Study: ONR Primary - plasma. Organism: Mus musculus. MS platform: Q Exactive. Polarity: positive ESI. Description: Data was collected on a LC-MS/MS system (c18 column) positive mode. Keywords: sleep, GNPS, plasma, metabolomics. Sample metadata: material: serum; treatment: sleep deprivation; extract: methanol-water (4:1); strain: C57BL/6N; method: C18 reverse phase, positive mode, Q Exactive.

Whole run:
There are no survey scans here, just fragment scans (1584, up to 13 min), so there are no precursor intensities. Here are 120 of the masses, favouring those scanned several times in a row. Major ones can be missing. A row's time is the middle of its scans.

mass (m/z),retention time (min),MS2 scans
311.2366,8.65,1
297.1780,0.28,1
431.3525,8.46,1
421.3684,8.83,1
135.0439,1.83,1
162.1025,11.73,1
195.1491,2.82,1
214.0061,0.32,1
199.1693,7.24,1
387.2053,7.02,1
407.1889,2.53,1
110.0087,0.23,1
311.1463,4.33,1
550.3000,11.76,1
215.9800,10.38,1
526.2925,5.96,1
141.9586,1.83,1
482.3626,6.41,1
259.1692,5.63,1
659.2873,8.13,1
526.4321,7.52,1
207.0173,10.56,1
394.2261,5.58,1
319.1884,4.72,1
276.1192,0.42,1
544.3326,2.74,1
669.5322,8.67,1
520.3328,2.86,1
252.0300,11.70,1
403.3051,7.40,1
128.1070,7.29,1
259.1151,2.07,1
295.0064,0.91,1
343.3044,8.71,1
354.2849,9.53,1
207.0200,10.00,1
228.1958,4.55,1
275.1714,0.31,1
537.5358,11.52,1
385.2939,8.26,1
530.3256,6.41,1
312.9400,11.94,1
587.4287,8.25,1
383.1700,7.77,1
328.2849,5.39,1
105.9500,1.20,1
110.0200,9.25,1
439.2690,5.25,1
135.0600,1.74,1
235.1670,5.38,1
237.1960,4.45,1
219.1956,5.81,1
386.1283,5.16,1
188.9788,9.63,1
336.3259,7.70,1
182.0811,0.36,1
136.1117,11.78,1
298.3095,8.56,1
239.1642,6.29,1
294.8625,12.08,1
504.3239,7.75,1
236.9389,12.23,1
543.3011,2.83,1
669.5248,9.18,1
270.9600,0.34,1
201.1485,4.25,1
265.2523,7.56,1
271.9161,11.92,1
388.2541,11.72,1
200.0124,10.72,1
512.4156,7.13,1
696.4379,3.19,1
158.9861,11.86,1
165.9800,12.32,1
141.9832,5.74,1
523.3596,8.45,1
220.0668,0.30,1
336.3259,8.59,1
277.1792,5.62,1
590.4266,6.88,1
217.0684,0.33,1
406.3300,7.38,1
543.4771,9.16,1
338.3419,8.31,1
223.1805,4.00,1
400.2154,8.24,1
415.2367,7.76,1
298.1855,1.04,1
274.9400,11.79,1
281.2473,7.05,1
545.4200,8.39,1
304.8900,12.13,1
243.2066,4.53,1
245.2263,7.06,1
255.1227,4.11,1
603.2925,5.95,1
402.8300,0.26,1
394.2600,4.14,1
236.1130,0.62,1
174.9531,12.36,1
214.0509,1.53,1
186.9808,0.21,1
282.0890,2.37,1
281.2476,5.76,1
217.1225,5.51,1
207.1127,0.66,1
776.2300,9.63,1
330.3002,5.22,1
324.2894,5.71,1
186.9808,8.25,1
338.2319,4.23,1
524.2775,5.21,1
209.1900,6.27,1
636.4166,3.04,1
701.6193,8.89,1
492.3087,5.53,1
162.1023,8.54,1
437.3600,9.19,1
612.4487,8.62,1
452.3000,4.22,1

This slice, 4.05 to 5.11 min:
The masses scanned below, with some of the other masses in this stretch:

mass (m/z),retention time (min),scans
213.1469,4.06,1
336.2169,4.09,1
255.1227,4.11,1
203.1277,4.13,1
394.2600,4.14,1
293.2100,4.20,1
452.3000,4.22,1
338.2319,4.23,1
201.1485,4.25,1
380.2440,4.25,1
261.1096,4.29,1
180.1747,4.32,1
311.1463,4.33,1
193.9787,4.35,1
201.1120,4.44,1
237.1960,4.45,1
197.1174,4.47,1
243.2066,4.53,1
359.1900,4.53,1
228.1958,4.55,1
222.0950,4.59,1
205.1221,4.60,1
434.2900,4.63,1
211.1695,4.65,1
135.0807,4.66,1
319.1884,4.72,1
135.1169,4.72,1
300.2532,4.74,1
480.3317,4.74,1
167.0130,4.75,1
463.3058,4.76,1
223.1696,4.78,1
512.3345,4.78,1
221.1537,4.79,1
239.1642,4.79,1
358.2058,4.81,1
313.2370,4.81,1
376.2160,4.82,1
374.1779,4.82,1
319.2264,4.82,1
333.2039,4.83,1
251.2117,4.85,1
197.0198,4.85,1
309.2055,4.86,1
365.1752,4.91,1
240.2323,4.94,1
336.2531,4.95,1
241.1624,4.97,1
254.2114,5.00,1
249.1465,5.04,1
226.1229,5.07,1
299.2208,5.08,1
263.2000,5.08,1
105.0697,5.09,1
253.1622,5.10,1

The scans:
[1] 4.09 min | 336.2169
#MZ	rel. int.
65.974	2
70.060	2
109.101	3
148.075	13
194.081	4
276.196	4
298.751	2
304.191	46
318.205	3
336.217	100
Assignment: Ion C19H30NO4+, likely [M+H]+ of C19H29NO4; structure open.
Fragment ions: m/z 336.217 C19H30NO4+ (precursor); m/z 304.191 C18H26NO3+ loss of CH4O; m/z 276.196 C17H26NO2+ loss of C2H4O2; m/z 194.081 C10H12NO3+; m/z 148.075 C9H10NO+; m/z 109.101 C8H13+
Candidates for C19H29NO4 [M+H]+, with the chance of each: 0.08 CCCC(=O)C1=C(N2CCCCC2)CC(C)(C)C(C(=O)OC)C1=O; 0.05 COC1CCC2CC3C4CC5OCOC5CC4CCN3CC2C1=O; 0.03 methyl 7-[5-(3-oxooct-1-enyl)-1,3-oxazol-4-yl]heptanoate, CCCCCC(=O)C=Cc1ocnc1CCCCCCC(=O)OC; 0.84 not listed

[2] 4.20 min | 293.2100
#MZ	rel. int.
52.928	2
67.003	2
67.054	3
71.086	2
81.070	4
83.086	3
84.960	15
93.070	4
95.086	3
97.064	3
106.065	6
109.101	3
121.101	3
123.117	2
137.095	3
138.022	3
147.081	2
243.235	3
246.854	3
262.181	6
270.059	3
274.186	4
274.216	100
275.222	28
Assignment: Best ion formula, uncertain: C18H29O3+. A better scan would help confirm this.

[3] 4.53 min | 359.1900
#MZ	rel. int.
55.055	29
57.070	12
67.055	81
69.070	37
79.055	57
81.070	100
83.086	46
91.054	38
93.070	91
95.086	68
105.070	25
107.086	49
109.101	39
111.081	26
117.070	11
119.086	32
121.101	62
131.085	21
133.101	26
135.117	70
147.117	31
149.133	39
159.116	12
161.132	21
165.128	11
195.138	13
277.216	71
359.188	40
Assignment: Small ions: 165.128 C11H17O+, 161.132 C12H17+, 159.116 C12H15+, 149.133 C11H17+, 147.117 C11H15+, 135.117 C10H15+, 133.101 C10H13+, 131.085 C10H11+, 121.101 C9H13+, 119.086 C9H11+, 117.070 C9H9+, 111.081 C7H11O+, 109.101 C8H13+, 107.086 C8H11+, 105.070 C8H9+, 95.086 C7H11+, 93.070 C7H9+, 91.054 C7H7+, 83.086 C6H11+, 81.070 C6H9+, 79.055 C6H7+, 69.070 C5H9+, 67.055 C5H7+, 57.070 C4H9+, 55.055 C4H7+. Often a marker: 91.054 (benzyl or tropylium); isomers are possible. Ranked ion formulas (unconfirmed): C19H27N4OS+ 0.46. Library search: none.

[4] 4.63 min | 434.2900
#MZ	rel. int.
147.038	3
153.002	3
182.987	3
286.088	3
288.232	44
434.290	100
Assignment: Composition C25H40NO5+; not identified further.
Fragment ions: m/z 434.290 C25H40NO5+ (precursor); m/z 288.232 C19H30NO+

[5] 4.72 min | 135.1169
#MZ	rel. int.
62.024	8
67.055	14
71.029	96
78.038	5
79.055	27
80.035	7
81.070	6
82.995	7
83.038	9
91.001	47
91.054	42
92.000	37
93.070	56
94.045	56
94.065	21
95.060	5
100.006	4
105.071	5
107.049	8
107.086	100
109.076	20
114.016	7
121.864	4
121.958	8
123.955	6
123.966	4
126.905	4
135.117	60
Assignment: Composition C10H15+; not identified further.

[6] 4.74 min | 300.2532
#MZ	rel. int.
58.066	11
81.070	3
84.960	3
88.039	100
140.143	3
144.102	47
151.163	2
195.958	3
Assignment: Best ion formula, uncertain: C17H34NO3+. A better scan would help confirm this.
Fragment ions: m/z 144.102 C7H14NO2+; m/z 88.039 C3H6NO2+; m/z 58.066 C3H8N+

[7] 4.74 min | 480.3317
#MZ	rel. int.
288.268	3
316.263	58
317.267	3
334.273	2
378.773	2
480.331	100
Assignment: Best ion formula, uncertain: C27H46NO6+. A better scan would help confirm this.
Fragment ions: m/z 480.331 C27H46NO6+ (precursor); m/z 334.273 C21H36NO2+; m/z 316.263 C21H34NO+; m/z 288.268 C20H34N+

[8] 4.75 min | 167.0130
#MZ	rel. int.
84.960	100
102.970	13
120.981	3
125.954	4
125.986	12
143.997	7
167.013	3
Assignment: Likely inorganic or metal-containing ion.

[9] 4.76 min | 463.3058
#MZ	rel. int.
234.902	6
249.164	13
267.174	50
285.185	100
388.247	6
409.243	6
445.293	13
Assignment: Best ion formula, uncertain: C27H43O6+. A better scan would help confirm this.
Fragment ions: m/z 285.185 C19H25O2+; m/z 249.164 C19H21+

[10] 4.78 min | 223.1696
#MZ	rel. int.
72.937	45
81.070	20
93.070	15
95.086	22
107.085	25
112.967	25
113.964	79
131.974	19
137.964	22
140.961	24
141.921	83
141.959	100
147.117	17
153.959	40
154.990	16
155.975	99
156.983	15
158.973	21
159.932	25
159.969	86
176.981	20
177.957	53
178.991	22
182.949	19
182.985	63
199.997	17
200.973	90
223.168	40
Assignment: Best ion formula, uncertain: C14H23O2+. Much of the strong signal is not assigned to this ion.

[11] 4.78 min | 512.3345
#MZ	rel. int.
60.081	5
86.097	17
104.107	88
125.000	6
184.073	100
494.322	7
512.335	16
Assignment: Tentatively the lipid LPC 16:0;O (C24H50NO8P, [M+H]+).
Fragment ions: m/z 512.335 C24H51NO8P+ (precursor); m/z 494.322 C24H49NO7P+ loss of H2O; m/z 184.073 C5H15NO4P+; m/z 125.000 C2H6O4P+; m/z 104.107 C5H14NO+; m/z 86.097 C5H12N+; m/z 60.081 C3H10N+

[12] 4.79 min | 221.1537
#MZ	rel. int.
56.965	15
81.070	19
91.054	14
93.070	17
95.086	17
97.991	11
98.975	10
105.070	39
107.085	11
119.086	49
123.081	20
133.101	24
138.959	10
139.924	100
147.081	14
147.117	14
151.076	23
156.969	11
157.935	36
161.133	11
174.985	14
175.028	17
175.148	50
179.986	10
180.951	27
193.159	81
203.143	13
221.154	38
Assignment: Composition C14H21O2+; not identified further.
Fragment ions: m/z 221.154 C14H21O2+ (precursor); m/z 203.143 C14H19O+ loss of H2O; m/z 193.159 C13H21O+ loss of CO; m/z 175.148 C13H19+ loss of CH2O2; m/z 161.133 C12H17+ loss of C2H4O2; m/z 151.076 C9H11O2+ loss of C5H10; m/z 147.117 C11H15+ loss of C3H6O2; m/z 147.081 C10H11O+ loss of C4H10O; m/z 133.101 C10H13+ loss of C4H8O2; m/z 123.081 C8H11O+ loss of C6H10O; m/z 119.086 C9H11+; m/z 107.085 C8H11+; m/z 105.070 C8H9+; m/z 95.086 C7H11+; m/z 93.070 C7H9+; m/z 91.054 C7H7+; m/z 81.070 C6H9+

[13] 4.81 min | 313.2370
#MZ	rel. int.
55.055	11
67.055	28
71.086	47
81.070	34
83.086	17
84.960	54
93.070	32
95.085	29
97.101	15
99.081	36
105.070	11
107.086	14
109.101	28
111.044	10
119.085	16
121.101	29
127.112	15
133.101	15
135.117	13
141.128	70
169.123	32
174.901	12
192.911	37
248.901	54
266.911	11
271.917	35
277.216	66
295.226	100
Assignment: Composition C18H33O4+; not identified further.
Fragment ions: m/z 295.226 C18H31O3+ loss of H2O; m/z 277.216 C18H29O2+ loss of 2 H2O; m/z 169.123 C10H17O2+; m/z 141.128 C9H17O+; m/z 135.117 C10H15+; m/z 133.101 C10H13+; m/z 127.112 C8H15O+; m/z 121.101 C9H13+; m/z 119.085 C9H11+; m/z 111.044 C6H7O2+; m/z 109.101 C8H13+; m/z 107.086 C8H11+; m/z 105.070 C8H9+; m/z 99.081 C6H11O+; m/z 97.101 C7H13+; m/z 95.085 C7H11+; m/z 93.070 C7H9+; m/z 83.086 C6H11+; m/z 81.070 C6H9+; m/z 71.086 C5H11+; m/z 67.055 C5H7+; m/z 55.055 C4H7+

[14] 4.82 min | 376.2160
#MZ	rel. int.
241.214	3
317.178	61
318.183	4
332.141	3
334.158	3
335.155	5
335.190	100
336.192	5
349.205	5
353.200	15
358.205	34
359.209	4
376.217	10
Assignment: Precursor loses H2O to 358.205. No formula scored well. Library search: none.

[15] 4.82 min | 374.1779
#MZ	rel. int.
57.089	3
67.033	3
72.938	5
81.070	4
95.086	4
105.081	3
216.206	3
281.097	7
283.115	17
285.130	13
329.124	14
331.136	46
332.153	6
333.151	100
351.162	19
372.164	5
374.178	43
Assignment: Likely metal adduct ion.

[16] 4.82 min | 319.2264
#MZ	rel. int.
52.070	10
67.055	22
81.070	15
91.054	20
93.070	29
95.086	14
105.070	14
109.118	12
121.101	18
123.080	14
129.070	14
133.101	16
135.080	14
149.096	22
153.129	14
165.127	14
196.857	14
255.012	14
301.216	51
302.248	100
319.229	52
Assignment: Composition C20H31O3+; not identified further.
Fragment ions: m/z 319.229 C20H31O3+ (precursor); m/z 301.216 C20H29O2+ loss of H2O; m/z 165.127 C11H17O+; m/z 149.096 C10H13O+; m/z 135.080 C9H11O+; m/z 133.101 C10H13+; m/z 129.070 C10H9+; m/z 123.080 C8H11O+; m/z 121.101 C9H13+; m/z 105.070 C8H9+; m/z 95.086 C7H11+; m/z 93.070 C7H9+; m/z 91.054 C7H7+; m/z 81.070 C6H9+; m/z 67.055 C5H7+

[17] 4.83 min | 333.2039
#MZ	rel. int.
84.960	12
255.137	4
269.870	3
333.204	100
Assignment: Best ion formula, uncertain: C18H30NaO4+. This ion alone may not settle the call.

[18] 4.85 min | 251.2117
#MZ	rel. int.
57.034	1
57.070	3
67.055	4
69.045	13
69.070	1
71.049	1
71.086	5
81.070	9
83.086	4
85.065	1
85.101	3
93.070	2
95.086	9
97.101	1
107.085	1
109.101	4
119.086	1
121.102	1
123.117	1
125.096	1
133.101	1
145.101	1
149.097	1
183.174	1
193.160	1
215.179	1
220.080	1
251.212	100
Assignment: Ranked ion formulas (unconfirmed): C15H27N2O+ 0.68. Top candidate: [M+H]+ of C15H26N2O. Under C15H27N2O+: fragments: 193.160 C13H21O+, 183.174 C12H23O+, 133.101 C10H13+, 125.096 C8H13O+, 123.117 C9H15+, 121.102 C9H13+, 119.086 C9H11+, 109.101 C8H13+, 107.085 C8H11+, 97.101 C7H13+, 95.086 C7H11+, 93.070 C7H9+, 85.101 C6H13+, 85.065 C5H9O+, 83.086 C6H11+, 81.070 C6H9+, 71.086 C5H11+, 69.070 C5H9+, 69.045 C3H5N2+, 67.055 C5H7+, 57.070 C4H9+, 57.034 C3H5O+. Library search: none.

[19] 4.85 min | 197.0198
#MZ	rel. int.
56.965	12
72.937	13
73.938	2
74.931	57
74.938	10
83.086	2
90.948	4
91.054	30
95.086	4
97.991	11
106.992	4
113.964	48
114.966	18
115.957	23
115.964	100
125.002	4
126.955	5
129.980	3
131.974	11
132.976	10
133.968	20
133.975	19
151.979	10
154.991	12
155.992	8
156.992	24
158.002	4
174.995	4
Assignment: Likely inorganic or metal-containing ion.

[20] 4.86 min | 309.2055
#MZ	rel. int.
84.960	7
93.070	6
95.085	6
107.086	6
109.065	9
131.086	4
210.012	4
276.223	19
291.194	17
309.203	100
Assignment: Small ions: 131.086 C10H11+, 109.065 C7H9O+, 107.086 C8H11+, 95.085 C7H11+, 93.070 C7H9+. No formula scored well. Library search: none.

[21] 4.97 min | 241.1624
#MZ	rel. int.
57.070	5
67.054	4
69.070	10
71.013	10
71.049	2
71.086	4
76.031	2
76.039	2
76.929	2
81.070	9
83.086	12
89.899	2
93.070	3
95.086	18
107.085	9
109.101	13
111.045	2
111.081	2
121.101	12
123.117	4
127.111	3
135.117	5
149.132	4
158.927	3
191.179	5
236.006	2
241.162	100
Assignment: Ion C14H25OS+, likely [M+H]+ of C14H24OS; structure open. A better scan would help confirm this.
Fragment ions: m/z 241.162 C14H25OS+ (precursor); m/z 191.179 C14H23+ loss of H2OS; m/z 149.132 C11H17+ loss of C3H8OS; m/z 135.117 C10H15+; m/z 127.111 C8H15O+; m/z 123.117 C9H15+; m/z 121.101 C9H13+; m/z 111.081 C7H11O+; m/z 109.101 C8H13+; m/z 107.085 C8H11+; m/z 95.086 C7H11+; m/z 93.070 C7H9+; m/z 83.086 C6H11+; m/z 81.070 C6H9+; m/z 71.086 C5H11+; m/z 71.049 C4H7O+; m/z 69.070 C5H9+; m/z 67.054 C5H7+; m/z 57.070 C4H9+

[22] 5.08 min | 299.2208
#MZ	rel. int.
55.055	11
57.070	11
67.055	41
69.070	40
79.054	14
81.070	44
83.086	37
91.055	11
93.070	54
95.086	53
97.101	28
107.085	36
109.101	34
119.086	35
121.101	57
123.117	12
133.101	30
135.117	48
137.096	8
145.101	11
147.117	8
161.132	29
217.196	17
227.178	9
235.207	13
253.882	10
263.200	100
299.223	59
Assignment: Composition C17H31O4+; not identified further.
Fragment ions: m/z 299.223 C17H31O4+ (precursor); m/z 263.200 C17H27O2+ loss of 2 H2O; m/z 217.196 C16H25+; m/z 161.132 C12H17+; m/z 147.117 C11H15+; m/z 145.101 C11H13+; m/z 137.096 C9H13O+; m/z 135.117 C10H15+; m/z 133.101 C10H13+; m/z 123.117 C9H15+; m/z 121.101 C9H13+; m/z 119.086 C9H11+; m/z 109.101 C8H13+; m/z 107.085 C8H11+; m/z 97.101 C7H13+; m/z 95.086 C7H11+; m/z 93.070 C7H9+; m/z 91.055 C7H7+; m/z 83.086 C6H11+; m/z 81.070 C6H9+; m/z 79.054 C6H7+; m/z 69.070 C5H9+; m/z 67.055 C5H7+; m/z 57.070 C4H9+; m/z 55.055 C4H7+

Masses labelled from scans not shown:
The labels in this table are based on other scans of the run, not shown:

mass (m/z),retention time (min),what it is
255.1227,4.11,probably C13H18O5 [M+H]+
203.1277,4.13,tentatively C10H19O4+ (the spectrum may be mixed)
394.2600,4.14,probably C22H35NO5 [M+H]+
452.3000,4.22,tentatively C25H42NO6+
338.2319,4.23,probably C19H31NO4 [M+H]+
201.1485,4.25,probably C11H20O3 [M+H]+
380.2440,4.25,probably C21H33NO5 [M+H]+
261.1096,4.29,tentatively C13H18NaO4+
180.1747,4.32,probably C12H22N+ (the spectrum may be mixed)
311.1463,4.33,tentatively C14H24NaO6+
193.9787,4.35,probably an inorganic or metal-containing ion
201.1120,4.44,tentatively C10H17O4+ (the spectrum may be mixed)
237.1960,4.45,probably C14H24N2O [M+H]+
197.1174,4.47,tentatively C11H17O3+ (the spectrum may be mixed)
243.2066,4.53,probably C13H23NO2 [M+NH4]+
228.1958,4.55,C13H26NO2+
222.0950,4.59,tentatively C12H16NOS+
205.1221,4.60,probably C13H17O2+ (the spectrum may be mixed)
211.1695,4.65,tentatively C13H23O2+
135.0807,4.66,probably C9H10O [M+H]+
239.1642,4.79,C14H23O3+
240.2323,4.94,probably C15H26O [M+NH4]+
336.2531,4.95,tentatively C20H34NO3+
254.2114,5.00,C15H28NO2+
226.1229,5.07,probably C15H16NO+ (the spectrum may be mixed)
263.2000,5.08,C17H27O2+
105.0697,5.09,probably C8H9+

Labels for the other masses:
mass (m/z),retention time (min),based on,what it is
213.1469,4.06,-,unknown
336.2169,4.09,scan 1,probably C19H29NO4 [M+H]+
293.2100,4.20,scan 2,tentatively C18H29O3+
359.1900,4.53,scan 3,unknown
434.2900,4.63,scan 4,C25H40NO5+
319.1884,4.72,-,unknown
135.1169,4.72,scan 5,probably C10H15+
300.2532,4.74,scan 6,tentatively C17H34NO3+
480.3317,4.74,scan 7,tentatively C27H46NO6+
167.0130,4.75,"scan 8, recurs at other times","probably an inorganic or metal-containing ion (perhaps background, or a peak's tail)"
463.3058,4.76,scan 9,tentatively C27H43O6+
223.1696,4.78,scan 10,tentatively C14H23O2+ (the spectrum may be mixed)
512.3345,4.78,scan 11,"tentatively LPC 16:0;O, C24H50NO8P [M+H]+"
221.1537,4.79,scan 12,C14H21O2+
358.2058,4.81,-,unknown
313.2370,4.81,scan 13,C18H33O4+
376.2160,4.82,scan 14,unknown
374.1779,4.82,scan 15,probably a metal adduct ion
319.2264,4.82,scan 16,C20H31O3+
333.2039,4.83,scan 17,tentatively C18H30NaO4+
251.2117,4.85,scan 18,unknown
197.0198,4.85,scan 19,probably an inorganic or metal-containing ion
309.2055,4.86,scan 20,unknown
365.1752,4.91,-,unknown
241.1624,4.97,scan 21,probably C14H24OS [M+H]+
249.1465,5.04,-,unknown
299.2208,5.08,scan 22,C17H31O4+
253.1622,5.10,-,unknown